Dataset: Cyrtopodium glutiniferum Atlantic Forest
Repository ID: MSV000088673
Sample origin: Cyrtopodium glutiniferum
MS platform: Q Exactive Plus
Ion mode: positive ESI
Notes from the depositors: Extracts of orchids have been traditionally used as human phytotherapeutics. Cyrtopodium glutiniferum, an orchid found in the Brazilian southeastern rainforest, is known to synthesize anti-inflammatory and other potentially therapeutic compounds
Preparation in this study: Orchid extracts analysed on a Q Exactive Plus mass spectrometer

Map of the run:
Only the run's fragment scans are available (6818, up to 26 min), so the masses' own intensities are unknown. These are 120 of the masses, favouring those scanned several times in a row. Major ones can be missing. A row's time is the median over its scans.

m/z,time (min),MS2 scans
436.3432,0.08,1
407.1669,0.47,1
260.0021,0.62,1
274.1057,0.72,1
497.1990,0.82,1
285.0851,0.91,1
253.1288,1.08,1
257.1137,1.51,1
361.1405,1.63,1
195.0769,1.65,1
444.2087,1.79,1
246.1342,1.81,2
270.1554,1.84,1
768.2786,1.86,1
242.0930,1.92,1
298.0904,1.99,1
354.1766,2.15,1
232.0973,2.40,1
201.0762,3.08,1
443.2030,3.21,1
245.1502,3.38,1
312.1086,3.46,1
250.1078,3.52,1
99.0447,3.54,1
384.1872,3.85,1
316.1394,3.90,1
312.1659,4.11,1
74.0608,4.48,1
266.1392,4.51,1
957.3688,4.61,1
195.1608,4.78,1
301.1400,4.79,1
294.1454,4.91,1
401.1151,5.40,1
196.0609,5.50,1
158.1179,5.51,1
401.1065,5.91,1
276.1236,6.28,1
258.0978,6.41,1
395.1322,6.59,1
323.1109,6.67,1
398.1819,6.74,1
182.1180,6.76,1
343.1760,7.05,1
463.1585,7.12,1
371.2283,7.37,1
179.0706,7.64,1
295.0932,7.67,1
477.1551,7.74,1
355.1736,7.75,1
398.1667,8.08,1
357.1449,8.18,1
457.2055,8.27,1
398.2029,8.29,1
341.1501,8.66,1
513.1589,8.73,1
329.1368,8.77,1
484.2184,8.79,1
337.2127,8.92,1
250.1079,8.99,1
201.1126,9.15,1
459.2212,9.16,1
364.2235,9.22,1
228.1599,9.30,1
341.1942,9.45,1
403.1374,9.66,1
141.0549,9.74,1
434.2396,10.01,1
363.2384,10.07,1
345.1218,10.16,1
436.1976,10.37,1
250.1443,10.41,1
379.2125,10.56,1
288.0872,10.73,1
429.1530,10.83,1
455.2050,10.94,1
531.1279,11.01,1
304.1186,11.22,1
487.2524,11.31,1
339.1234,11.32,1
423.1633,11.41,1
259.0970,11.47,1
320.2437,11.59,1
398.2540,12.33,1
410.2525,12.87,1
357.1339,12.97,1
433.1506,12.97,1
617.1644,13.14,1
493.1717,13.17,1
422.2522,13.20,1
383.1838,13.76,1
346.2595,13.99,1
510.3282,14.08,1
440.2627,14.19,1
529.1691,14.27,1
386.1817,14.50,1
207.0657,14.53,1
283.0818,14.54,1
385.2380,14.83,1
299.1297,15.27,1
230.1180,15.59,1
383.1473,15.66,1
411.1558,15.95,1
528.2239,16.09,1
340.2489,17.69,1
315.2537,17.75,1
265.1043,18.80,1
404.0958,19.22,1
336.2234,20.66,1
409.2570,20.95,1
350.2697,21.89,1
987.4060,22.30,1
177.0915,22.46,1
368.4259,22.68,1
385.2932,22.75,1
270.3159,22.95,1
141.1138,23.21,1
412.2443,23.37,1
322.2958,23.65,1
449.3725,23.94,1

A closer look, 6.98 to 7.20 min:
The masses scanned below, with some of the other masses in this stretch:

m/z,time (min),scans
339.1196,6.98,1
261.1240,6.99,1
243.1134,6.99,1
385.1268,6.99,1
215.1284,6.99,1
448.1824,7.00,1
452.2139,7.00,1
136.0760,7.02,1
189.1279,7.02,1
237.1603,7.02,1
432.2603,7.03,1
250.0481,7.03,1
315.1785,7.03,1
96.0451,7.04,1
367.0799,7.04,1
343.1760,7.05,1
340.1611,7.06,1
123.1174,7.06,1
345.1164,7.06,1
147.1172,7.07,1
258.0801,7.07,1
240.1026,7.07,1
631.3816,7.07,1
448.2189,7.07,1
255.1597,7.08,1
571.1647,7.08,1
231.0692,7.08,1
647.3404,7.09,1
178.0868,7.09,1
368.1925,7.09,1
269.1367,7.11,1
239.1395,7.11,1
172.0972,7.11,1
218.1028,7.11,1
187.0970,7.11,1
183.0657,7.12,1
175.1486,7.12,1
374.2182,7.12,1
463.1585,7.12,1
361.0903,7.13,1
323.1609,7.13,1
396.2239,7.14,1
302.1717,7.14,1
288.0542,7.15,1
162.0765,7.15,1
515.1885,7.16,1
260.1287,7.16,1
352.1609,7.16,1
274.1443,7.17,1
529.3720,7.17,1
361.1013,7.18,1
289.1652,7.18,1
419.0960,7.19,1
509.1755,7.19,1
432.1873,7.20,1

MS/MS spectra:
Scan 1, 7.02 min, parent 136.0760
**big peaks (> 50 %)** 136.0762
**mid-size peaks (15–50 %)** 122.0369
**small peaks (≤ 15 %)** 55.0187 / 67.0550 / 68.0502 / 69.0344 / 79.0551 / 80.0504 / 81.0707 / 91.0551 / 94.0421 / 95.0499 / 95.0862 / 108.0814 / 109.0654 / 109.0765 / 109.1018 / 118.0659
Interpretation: The ion is C8H10NO+. Confidence 1.00.
Assigned peaks: 67.0550: C5H7+ (C3H3NO lost); 68.0502: C4H6N+ (C4H4O lost); 69.0344: C4H5O+ (C4H5N lost); 79.0551: C6H7+ (C2H3NO lost); 80.0504: C5H6N+ (C3H4O lost); 81.0707: C6H9+ (C2HNO lost); 91.0551: C7H7+ (CH3NO lost); 94.0421: C6H6O+•; 95.0499: C6H7O+ (C2H3N lost); 108.0814: C7H10N+ (CO lost); 109.0654: C7H9O+ (HCN lost); 118.0659: C8H8N+ (H2O lost); 136.0762: C8H10NO+ precursor

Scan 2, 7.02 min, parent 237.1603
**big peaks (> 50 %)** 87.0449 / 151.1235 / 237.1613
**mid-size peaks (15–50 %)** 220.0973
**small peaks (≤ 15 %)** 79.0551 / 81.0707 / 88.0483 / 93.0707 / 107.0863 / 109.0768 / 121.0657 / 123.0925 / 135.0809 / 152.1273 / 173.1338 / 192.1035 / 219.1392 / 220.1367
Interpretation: Tentative composition C13H21N2O2+. Confidence 0.88.
Assigned peaks: 79.0551: C6H7+; 81.0707: C6H9+; 87.0449: C4H7O2+; 93.0707: C7H9+; 107.0863: C8H11+; 109.0768: C6H9N2+; 121.0657: C8H9O+; 123.0925: C7H11N2+; 135.0809: C9H11O+; 151.1235: C9H15N2+ (C4H6O2 lost); 192.1035: C11H14NO2+ (C2H7N lost); 237.1613: C13H21N2O2+ precursor

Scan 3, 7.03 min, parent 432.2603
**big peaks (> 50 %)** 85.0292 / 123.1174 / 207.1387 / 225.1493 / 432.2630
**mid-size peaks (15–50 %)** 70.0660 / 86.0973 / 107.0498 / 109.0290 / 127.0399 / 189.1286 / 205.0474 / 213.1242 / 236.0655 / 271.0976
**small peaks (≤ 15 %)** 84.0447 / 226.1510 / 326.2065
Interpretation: Small ions: 127.0399 C6H7O3+, 123.1174 C9H15+, 109.0290 C6H5O2+, 107.0498 C7H7O+, 86.0973 C5H12N+, 85.0292 C4H5O2+, 84.0447 C4H6NO+. Possible markers: 86.0973 (leucine or isoleucine immonium), 84.0447 (glutamate or glutamine fragment). No confident formula. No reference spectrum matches.

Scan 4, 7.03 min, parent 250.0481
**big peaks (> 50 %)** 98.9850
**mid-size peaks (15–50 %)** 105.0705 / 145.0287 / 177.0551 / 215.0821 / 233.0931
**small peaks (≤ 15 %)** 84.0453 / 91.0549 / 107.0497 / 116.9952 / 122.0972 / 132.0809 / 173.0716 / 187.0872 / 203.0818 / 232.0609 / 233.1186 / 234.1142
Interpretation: Tentative composition C10H13KNO4+. This ion alone may not settle the call. Confidence 0.87.
Assigned peaks: 84.0453: C4H6NO+; 91.0549: C7H7+; 98.9850: C2H4KO2+; 105.0705: C8H9+; 107.0497: C7H7O+; 116.9952: C2H6KO3+; 122.0972: C8H12N+; 132.0809: C9H10N+; 145.0287: C9H5O2+; 177.0551: C10H9O3+

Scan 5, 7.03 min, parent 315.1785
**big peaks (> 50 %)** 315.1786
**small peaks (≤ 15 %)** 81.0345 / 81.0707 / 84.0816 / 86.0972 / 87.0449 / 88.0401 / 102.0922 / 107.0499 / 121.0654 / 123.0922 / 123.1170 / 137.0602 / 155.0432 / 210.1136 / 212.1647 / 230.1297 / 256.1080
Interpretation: Small ions: 123.0922 C7H11N2+, 121.0654 C8H9O+, 107.0499 C7H7O+, 102.0922 C5H12NO+, 88.0401 C3H6NO2+, 87.0449 C4H7O2+, 86.0972 C5H12N+, 84.0816 C5H10N+, 81.0707 C6H9+. Possible markers: 86.0972 (leucine or isoleucine immonium). No confident formula. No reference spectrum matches.

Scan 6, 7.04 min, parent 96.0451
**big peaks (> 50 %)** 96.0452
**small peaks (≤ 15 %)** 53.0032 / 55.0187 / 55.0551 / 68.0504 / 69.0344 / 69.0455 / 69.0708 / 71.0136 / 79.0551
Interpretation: Mass differences fit HCN to 69.0344, CO to 68.0504. No confident formula. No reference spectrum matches.

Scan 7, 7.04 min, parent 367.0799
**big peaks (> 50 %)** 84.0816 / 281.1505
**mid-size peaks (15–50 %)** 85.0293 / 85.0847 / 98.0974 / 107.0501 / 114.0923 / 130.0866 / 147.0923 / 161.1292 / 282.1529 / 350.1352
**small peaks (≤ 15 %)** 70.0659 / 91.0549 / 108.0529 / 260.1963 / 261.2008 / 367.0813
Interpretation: Small ions: 161.1292 C7H17N2O2+, 147.0923 C9H11N2+, 130.0866 C6H12NO2+, 114.0923 C6H12NO+, 107.0501 C7H7O+, 91.0549 C7H7+, 85.0293 C4H5O2+, 84.0816 C5H10N+, 70.0659 C4H8N+. Possible markers: 84.0816 (lysine or pipecolate immonium). No confident formula. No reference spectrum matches.

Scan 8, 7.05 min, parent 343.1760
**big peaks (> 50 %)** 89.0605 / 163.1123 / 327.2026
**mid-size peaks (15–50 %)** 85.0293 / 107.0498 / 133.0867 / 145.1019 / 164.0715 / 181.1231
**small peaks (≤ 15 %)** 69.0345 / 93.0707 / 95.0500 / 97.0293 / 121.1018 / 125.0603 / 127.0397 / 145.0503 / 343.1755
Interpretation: Likely formula C17H26O7 ([M+H]+, ion C17H27O7+). Confidence 0.71.
Assigned peaks: 69.0345: C4H5O+; 85.0293: C4H5O2+; 89.0605: C4H9O2+; 93.0707: C7H9+; 95.0500: C6H7O+; 97.0293: C5H5O2+; 107.0498: C7H7O+; 121.1018: C9H13+; 125.0603: C7H9O2+; 127.0397: C6H7O3+; 133.0867: C6H13O3+; 145.0503: C6H9O4+; 145.1019: C11H13+; 163.1123: C11H15O+; 181.1231: C11H17O2+; 343.1755: C17H27O7+ precursor
Structure candidates for C17H26O7 [M+H]+, most likely first: Jasmolone glucoside, CCC=CCC1=C(C)C(OC2OC(CO)C(O)C(O)C2O)CC1=O, p=0.13; none of these, p=0.87

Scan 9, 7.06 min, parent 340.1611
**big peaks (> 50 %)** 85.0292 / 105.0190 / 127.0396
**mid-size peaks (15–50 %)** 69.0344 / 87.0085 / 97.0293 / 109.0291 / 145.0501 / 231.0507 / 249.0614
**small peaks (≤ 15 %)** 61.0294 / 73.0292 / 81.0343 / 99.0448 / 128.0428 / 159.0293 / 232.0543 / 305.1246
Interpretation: Likely formula C13H22O9 ([M+NH4]+, ion C13H26NO9+). Confidence 0.99.
Assigned peaks: 61.0294: C2H5O2+; 69.0344: C4H5O+; 73.0292: C3H5O2+; 81.0343: C5H5O+; 85.0292: C4H5O2+; 87.0085: C3H3O3+; 97.0293: C5H5O2+; 99.0448: C5H7O2+; 105.0190: C3H5O4+; 109.0291: C6H5O2+; 127.0396: C6H7O3+; 145.0501: C6H9O4+; 159.0293: C6H7O5+
Structure candidates for C13H22O9 [M+NH4]+, most likely first: CCCCOC1OC(COC(=O)CC(=O)O)C(O)C(O)C1O (in silico), p=0.11; CC(C)COC1OC(COC(=O)CC(=O)O)C(O)C(O)C1O (in silico), p=0.03; none of these, p=0.86

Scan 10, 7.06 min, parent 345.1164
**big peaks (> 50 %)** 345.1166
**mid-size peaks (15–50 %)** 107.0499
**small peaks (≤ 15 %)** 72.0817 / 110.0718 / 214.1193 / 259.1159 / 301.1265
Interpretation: Comes out with scan 9, and the two masses fit one molecule, C13H22O9, as [M+NH4]+ there and [M+Na]+ here. That would make the ion C13H22NaO9+.
Assigned peaks: 107.0499: C7H7O+; 301.1265: C12H22NaO7+ (CO2 lost); 345.1166: C13H22NaO9+ precursor

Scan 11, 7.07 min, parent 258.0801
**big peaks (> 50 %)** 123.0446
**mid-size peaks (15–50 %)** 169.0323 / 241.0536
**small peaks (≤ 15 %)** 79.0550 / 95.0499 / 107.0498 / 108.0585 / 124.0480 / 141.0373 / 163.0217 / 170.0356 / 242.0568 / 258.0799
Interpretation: The ion is C11H16NO4S+. Confidence 1.00.
Assigned peaks: 95.0499: C6H7O+; 107.0498: C7H7O+; 123.0446: C7H7O2+; 141.0373: C7H9OS+; 169.0323: C8H9O2S+ (C3H7NO2 lost); 241.0536: C11H13O4S+ (NH3 lost); 258.0799: C11H16NO4S+ precursor

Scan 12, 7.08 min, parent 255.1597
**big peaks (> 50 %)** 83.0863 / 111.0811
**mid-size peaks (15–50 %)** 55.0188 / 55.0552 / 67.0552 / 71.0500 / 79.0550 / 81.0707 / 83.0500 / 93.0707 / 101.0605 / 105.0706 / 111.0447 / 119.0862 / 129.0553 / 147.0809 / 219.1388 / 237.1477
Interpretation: Level 4: C14H22O4 | [M+H]+.
Assigned peaks: 55.0188: C3H3O+; 55.0552: C4H7+; 67.0552: C5H7+; 71.0500: C4H7O+; 79.0550: C6H7+; 81.0707: C6H9+; 83.0500: C5H7O+; 83.0863: C6H11+; 93.0707: C7H9+; 101.0605: C5H9O2+; 105.0706: C8H9+; 111.0447: C6H7O2+; 111.0811: C7H11O+; 119.0862: C9H11+; 129.0553: C6H9O3+; 219.1388: C14H19O2+ (2 H2O lost)

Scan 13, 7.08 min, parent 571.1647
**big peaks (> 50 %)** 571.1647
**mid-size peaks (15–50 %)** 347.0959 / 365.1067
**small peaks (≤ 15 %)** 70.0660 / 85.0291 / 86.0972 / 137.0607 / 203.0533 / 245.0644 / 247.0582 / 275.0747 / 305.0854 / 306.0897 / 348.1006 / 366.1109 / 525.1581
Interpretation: Likely formula C23H32O15 ([M+Na]+, ion C23H32NaO15+). Confidence 0.94.
Assigned peaks: 85.0291: C4H5O2+; 203.0533: C6H12NaO6+; 245.0644: C8H14NaO7+; 247.0582: C11H12NaO5+; 275.0747: C9H16NaO8+; 305.0854: C10H18NaO9+; 347.0959: C12H20NaO10+; 365.1067: C12H22NaO11+; 571.1647: C23H32NaO15+ precursor

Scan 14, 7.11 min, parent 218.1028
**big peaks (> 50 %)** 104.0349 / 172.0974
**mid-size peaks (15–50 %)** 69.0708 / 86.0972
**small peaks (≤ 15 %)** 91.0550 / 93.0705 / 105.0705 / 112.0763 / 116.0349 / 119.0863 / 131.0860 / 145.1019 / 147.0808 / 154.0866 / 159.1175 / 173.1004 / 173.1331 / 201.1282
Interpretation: Likely formula C9H15NO5 ([M+H]+, ion C9H16NO5+). Confidence 0.99.
Assigned peaks: 69.0708: C5H9+; 86.0972: C5H12N+; 91.0550: C7H7+; 93.0705: C7H9+; 104.0349: C3H6NO3+; 105.0705: C8H9+; 112.0763: C6H10NO+; 116.0349: C4H6NO3+; 154.0866: C8H12NO2+ (CH2O2 + H2O lost); 172.0974: C8H14NO3+ (CH2O2 lost)
Structure candidates for C9H15NO5 [M+H]+, most likely first: 2-[(2-carboxyacetyl)amino]-3-methylpentanoic acid, CCC(C)C(NC(=O)CC(=O)O)C(=O)O (in silico), p=0.17; none of these, p=0.83

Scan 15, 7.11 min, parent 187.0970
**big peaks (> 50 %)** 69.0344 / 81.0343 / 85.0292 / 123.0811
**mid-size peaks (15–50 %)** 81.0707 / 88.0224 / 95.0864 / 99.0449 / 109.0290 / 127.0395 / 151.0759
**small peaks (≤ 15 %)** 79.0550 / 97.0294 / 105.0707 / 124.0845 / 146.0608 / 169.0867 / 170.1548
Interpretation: Likely formula C9H14O4 ([M+H]+, ion C9H15O4+). Confidence 0.83.
Assigned peaks: 69.0344: C4H5O+; 79.0550: C6H7+; 81.0343: C5H5O+; 81.0707: C6H9+; 85.0292: C4H5O2+; 95.0864: C7H11+ (C2H4O4 lost); 97.0294: C5H5O2+ (C4H10O2 lost); 99.0449: C5H7O2+ (C4H8O2 lost); 105.0707: C8H9+; 109.0290: C6H5O2+; 123.0811: C8H11O+ (CH2O2 + H2O lost); 127.0395: C6H7O3+ (C3H8O lost); 151.0759: C9H11O2+ (2 H2O lost); 169.0867: C9H13O3+ (H2O lost)

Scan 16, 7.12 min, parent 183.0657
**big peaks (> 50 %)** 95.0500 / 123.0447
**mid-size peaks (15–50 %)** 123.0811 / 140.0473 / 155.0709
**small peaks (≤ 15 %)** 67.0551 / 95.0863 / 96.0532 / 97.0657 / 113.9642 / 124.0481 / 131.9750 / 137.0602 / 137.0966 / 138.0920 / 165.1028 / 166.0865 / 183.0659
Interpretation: Likely formula C9H10O4 ([M+H]+, ion C9H11O4+). Confidence 0.93.
Assigned peaks: 67.0551: C5H7+; 95.0500: C6H7O+ (C3H4O3 lost); 95.0863: C7H11+ (C2O4 lost); 97.0657: C6H9O+ (C3H2O3 lost); 123.0447: C7H7O2+ (C2H4O2 lost); 137.0602: C8H9O2+ (CH2O2 lost); 140.0473: C7H8O3+•; 155.0709: C8H11O3+ (CO lost); 183.0659: C9H11O4+ precursor
Structure candidates for C9H10O4 [M+H]+, most likely first: Syringaldehyde, COc1cc(C=O)cc(OC)c1O, p=0.14; 5-hydroxy-2,4-dimethoxybenzaldehyde, COc1cc(OC)c(C=O)cc1O, p=0.03; 4-hydroxy-2,5-dimethoxybenzaldehyde, COc1cc(C=O)c(OC)cc1O, p=0.03; none of these, p=0.80

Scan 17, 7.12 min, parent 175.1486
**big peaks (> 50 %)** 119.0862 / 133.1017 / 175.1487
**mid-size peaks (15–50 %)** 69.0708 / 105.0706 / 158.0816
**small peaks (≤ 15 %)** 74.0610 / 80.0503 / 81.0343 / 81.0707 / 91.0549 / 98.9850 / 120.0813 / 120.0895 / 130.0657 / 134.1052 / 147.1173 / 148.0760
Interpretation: The ion is C13H19+. Confidence 1.00.
Assigned peaks: 69.0708: C5H9+; 81.0707: C6H9+ (C7H10 lost); 91.0549: C7H7+ (C6H12 lost); 105.0706: C8H9+ (C5H10 lost); 119.0862: C9H11+ (C4H8 lost); 133.1017: C10H13+ (C3H6 lost); 147.1173: C11H15+ (C2H4 lost); 175.1487: C13H19+ precursor

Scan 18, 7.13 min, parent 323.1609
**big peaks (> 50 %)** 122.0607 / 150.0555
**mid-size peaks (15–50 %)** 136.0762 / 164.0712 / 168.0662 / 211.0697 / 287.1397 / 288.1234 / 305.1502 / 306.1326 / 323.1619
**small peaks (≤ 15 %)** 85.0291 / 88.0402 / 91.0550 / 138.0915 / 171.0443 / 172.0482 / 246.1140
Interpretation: Tentative composition C16H23N2O5+. Confidence 0.79.
Assigned peaks: 85.0291: C4H5O2+; 88.0402: C3H6NO2+; 91.0550: C7H7+; 122.0607: C7H8NO+; 136.0762: C8H10NO+; 138.0915: C8H12NO+; 150.0555: C8H8NO2+; 164.0712: C9H10NO2+; 168.0662: C8H10NO3+; 171.0443: C11H7O2+; 172.0482: C6H8N2O4+•; 246.1140: C14H16NO3+ (C2H7NO2 lost); 287.1397: C16H19N2O3+ (2 H2O lost); 323.1619: C16H23N2O5+ precursor

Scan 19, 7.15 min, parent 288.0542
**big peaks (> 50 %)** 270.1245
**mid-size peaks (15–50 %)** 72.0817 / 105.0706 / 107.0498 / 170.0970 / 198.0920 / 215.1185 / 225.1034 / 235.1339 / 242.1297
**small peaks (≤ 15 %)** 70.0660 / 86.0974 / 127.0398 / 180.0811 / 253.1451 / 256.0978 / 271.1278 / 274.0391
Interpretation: Small ions: 127.0398 C6H7O3+, 107.0498 C7H7O+, 105.0706 C8H9+, 86.0974 C5H12N+. No confident formula. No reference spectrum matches.

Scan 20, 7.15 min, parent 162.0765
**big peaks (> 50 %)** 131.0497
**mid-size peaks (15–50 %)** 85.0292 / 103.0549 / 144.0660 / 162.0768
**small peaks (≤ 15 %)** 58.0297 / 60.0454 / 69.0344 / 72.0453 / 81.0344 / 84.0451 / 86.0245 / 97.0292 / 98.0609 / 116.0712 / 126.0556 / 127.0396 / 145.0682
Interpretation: The ion is C6H12NO4+. Some main peaks are unassigned, so the spectrum may be mixed.

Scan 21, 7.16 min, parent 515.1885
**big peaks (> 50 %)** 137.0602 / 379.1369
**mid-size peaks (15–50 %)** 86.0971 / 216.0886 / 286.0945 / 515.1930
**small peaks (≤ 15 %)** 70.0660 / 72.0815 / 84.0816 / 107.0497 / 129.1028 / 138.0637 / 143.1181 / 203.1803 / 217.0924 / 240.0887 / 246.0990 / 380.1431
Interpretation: Small ions: 129.1028 C6H13N2O+, 107.0497 C7H7O+, 86.0971 C5H12N+, 84.0816 C5H10N+, 72.0815 C4H10N+. Possible markers: 86.0971 (leucine or isoleucine immonium). No confident formula. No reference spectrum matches.

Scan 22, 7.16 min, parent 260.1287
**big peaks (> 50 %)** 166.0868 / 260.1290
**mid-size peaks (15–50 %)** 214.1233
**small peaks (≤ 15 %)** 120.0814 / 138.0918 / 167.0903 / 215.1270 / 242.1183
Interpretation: Likely formula C15H17NO3 ([M+H]+, ion C15H18NO3+). Confidence 0.94.
Assigned peaks: 120.0814: C8H10N+; 166.0868: C9H12NO2+ (C6H6O lost); 214.1233: C14H16NO+ (CH2O2 lost); 260.1290: C15H18NO3+ precursor

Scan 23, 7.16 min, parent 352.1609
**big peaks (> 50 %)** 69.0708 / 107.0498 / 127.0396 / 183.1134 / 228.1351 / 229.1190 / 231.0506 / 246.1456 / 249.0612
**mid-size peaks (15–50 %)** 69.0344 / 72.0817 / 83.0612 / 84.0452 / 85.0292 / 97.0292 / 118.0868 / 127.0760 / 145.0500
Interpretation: The ion is C14H26NO9+. Confidence 0.99.
Assigned peaks: 69.0344: C4H5O+; 69.0708: C5H9+; 85.0292: C4H5O2+; 97.0292: C5H5O2+; 107.0498: C7H7O+; 127.0396: C6H7O3+; 127.0760: C7H11O2+; 145.0500: C6H9O4+; 249.0612: C9H13O8+

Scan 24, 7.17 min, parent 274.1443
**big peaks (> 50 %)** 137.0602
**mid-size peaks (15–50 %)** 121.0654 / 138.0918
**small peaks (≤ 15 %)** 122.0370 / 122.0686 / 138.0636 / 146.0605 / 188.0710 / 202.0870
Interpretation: Likely formula C16H19NO3 ([M+H]+, ion C16H20NO3+). Confidence 1.00.
Assigned peaks: 121.0654: C8H9O+; 137.0602: C8H9O2+; 138.0918: C8H12NO+

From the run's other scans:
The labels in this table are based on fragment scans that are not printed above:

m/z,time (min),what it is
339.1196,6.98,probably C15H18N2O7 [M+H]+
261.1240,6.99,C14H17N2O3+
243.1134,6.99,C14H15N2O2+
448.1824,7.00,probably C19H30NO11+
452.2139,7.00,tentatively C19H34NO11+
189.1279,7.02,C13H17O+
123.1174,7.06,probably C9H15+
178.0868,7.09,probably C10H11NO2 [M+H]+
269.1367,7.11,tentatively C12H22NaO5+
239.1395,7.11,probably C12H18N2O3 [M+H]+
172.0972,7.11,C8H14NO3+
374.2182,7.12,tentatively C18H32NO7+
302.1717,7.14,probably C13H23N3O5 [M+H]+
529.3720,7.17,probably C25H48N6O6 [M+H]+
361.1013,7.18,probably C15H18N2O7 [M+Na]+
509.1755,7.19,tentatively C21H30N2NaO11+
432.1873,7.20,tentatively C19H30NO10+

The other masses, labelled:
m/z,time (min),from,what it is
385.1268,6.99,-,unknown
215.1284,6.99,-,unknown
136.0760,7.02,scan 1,C8H10NO+
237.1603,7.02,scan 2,tentatively C13H21N2O2+
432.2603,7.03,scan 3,unknown
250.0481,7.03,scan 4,tentatively C10H13KNO4+
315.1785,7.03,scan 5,unknown
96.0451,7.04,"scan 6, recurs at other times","unknown (perhaps background, or a peak's tail)"
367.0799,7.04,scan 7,unknown
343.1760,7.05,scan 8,probably C17H26O7 [M+H]+
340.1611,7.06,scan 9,probably C13H22O9 [M+NH4]+
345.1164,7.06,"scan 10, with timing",probably [M+Na]+ of the molecule that gives 340.1611 (C13H22O9)
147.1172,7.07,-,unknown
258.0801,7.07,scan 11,C11H16NO4S+
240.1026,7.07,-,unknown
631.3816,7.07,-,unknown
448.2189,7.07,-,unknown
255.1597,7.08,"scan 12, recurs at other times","probably C14H22O4 [M+H]+ (perhaps background, or a peak's tail)"
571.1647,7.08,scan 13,probably C23H32O15 [M+Na]+
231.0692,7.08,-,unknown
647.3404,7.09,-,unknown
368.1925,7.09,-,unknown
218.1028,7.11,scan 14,probably C9H15NO5 [M+H]+
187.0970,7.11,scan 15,probably C9H14O4 [M+H]+
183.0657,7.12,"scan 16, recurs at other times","probably C9H10O4 [M+H]+ (perhaps background, or a peak's tail)"
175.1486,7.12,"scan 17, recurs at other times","C13H19+ (perhaps background, or a peak's tail)"
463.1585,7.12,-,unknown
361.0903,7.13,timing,probably [M+K]+ of the molecule that gives 340.1611 (C13H22O9)
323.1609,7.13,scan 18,tentatively C16H23N2O5+
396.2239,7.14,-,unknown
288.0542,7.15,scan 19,unknown
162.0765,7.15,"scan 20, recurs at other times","probably C6H12NO4+ (the spectrum may be mixed) (perhaps background, or a peak's tail)"
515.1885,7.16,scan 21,unknown
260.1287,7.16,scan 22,probably C15H17NO3 [M+H]+
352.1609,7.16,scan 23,C14H26NO9+
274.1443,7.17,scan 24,probably C16H19NO3 [M+H]+
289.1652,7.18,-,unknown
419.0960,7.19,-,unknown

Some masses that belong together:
- At 7.06 min, 3 masses probably come from one molecule, C13H22O9: 340.1611 [M+NH4]+, 345.1164 [M+Na]+ and 361.0903 [M+K]+.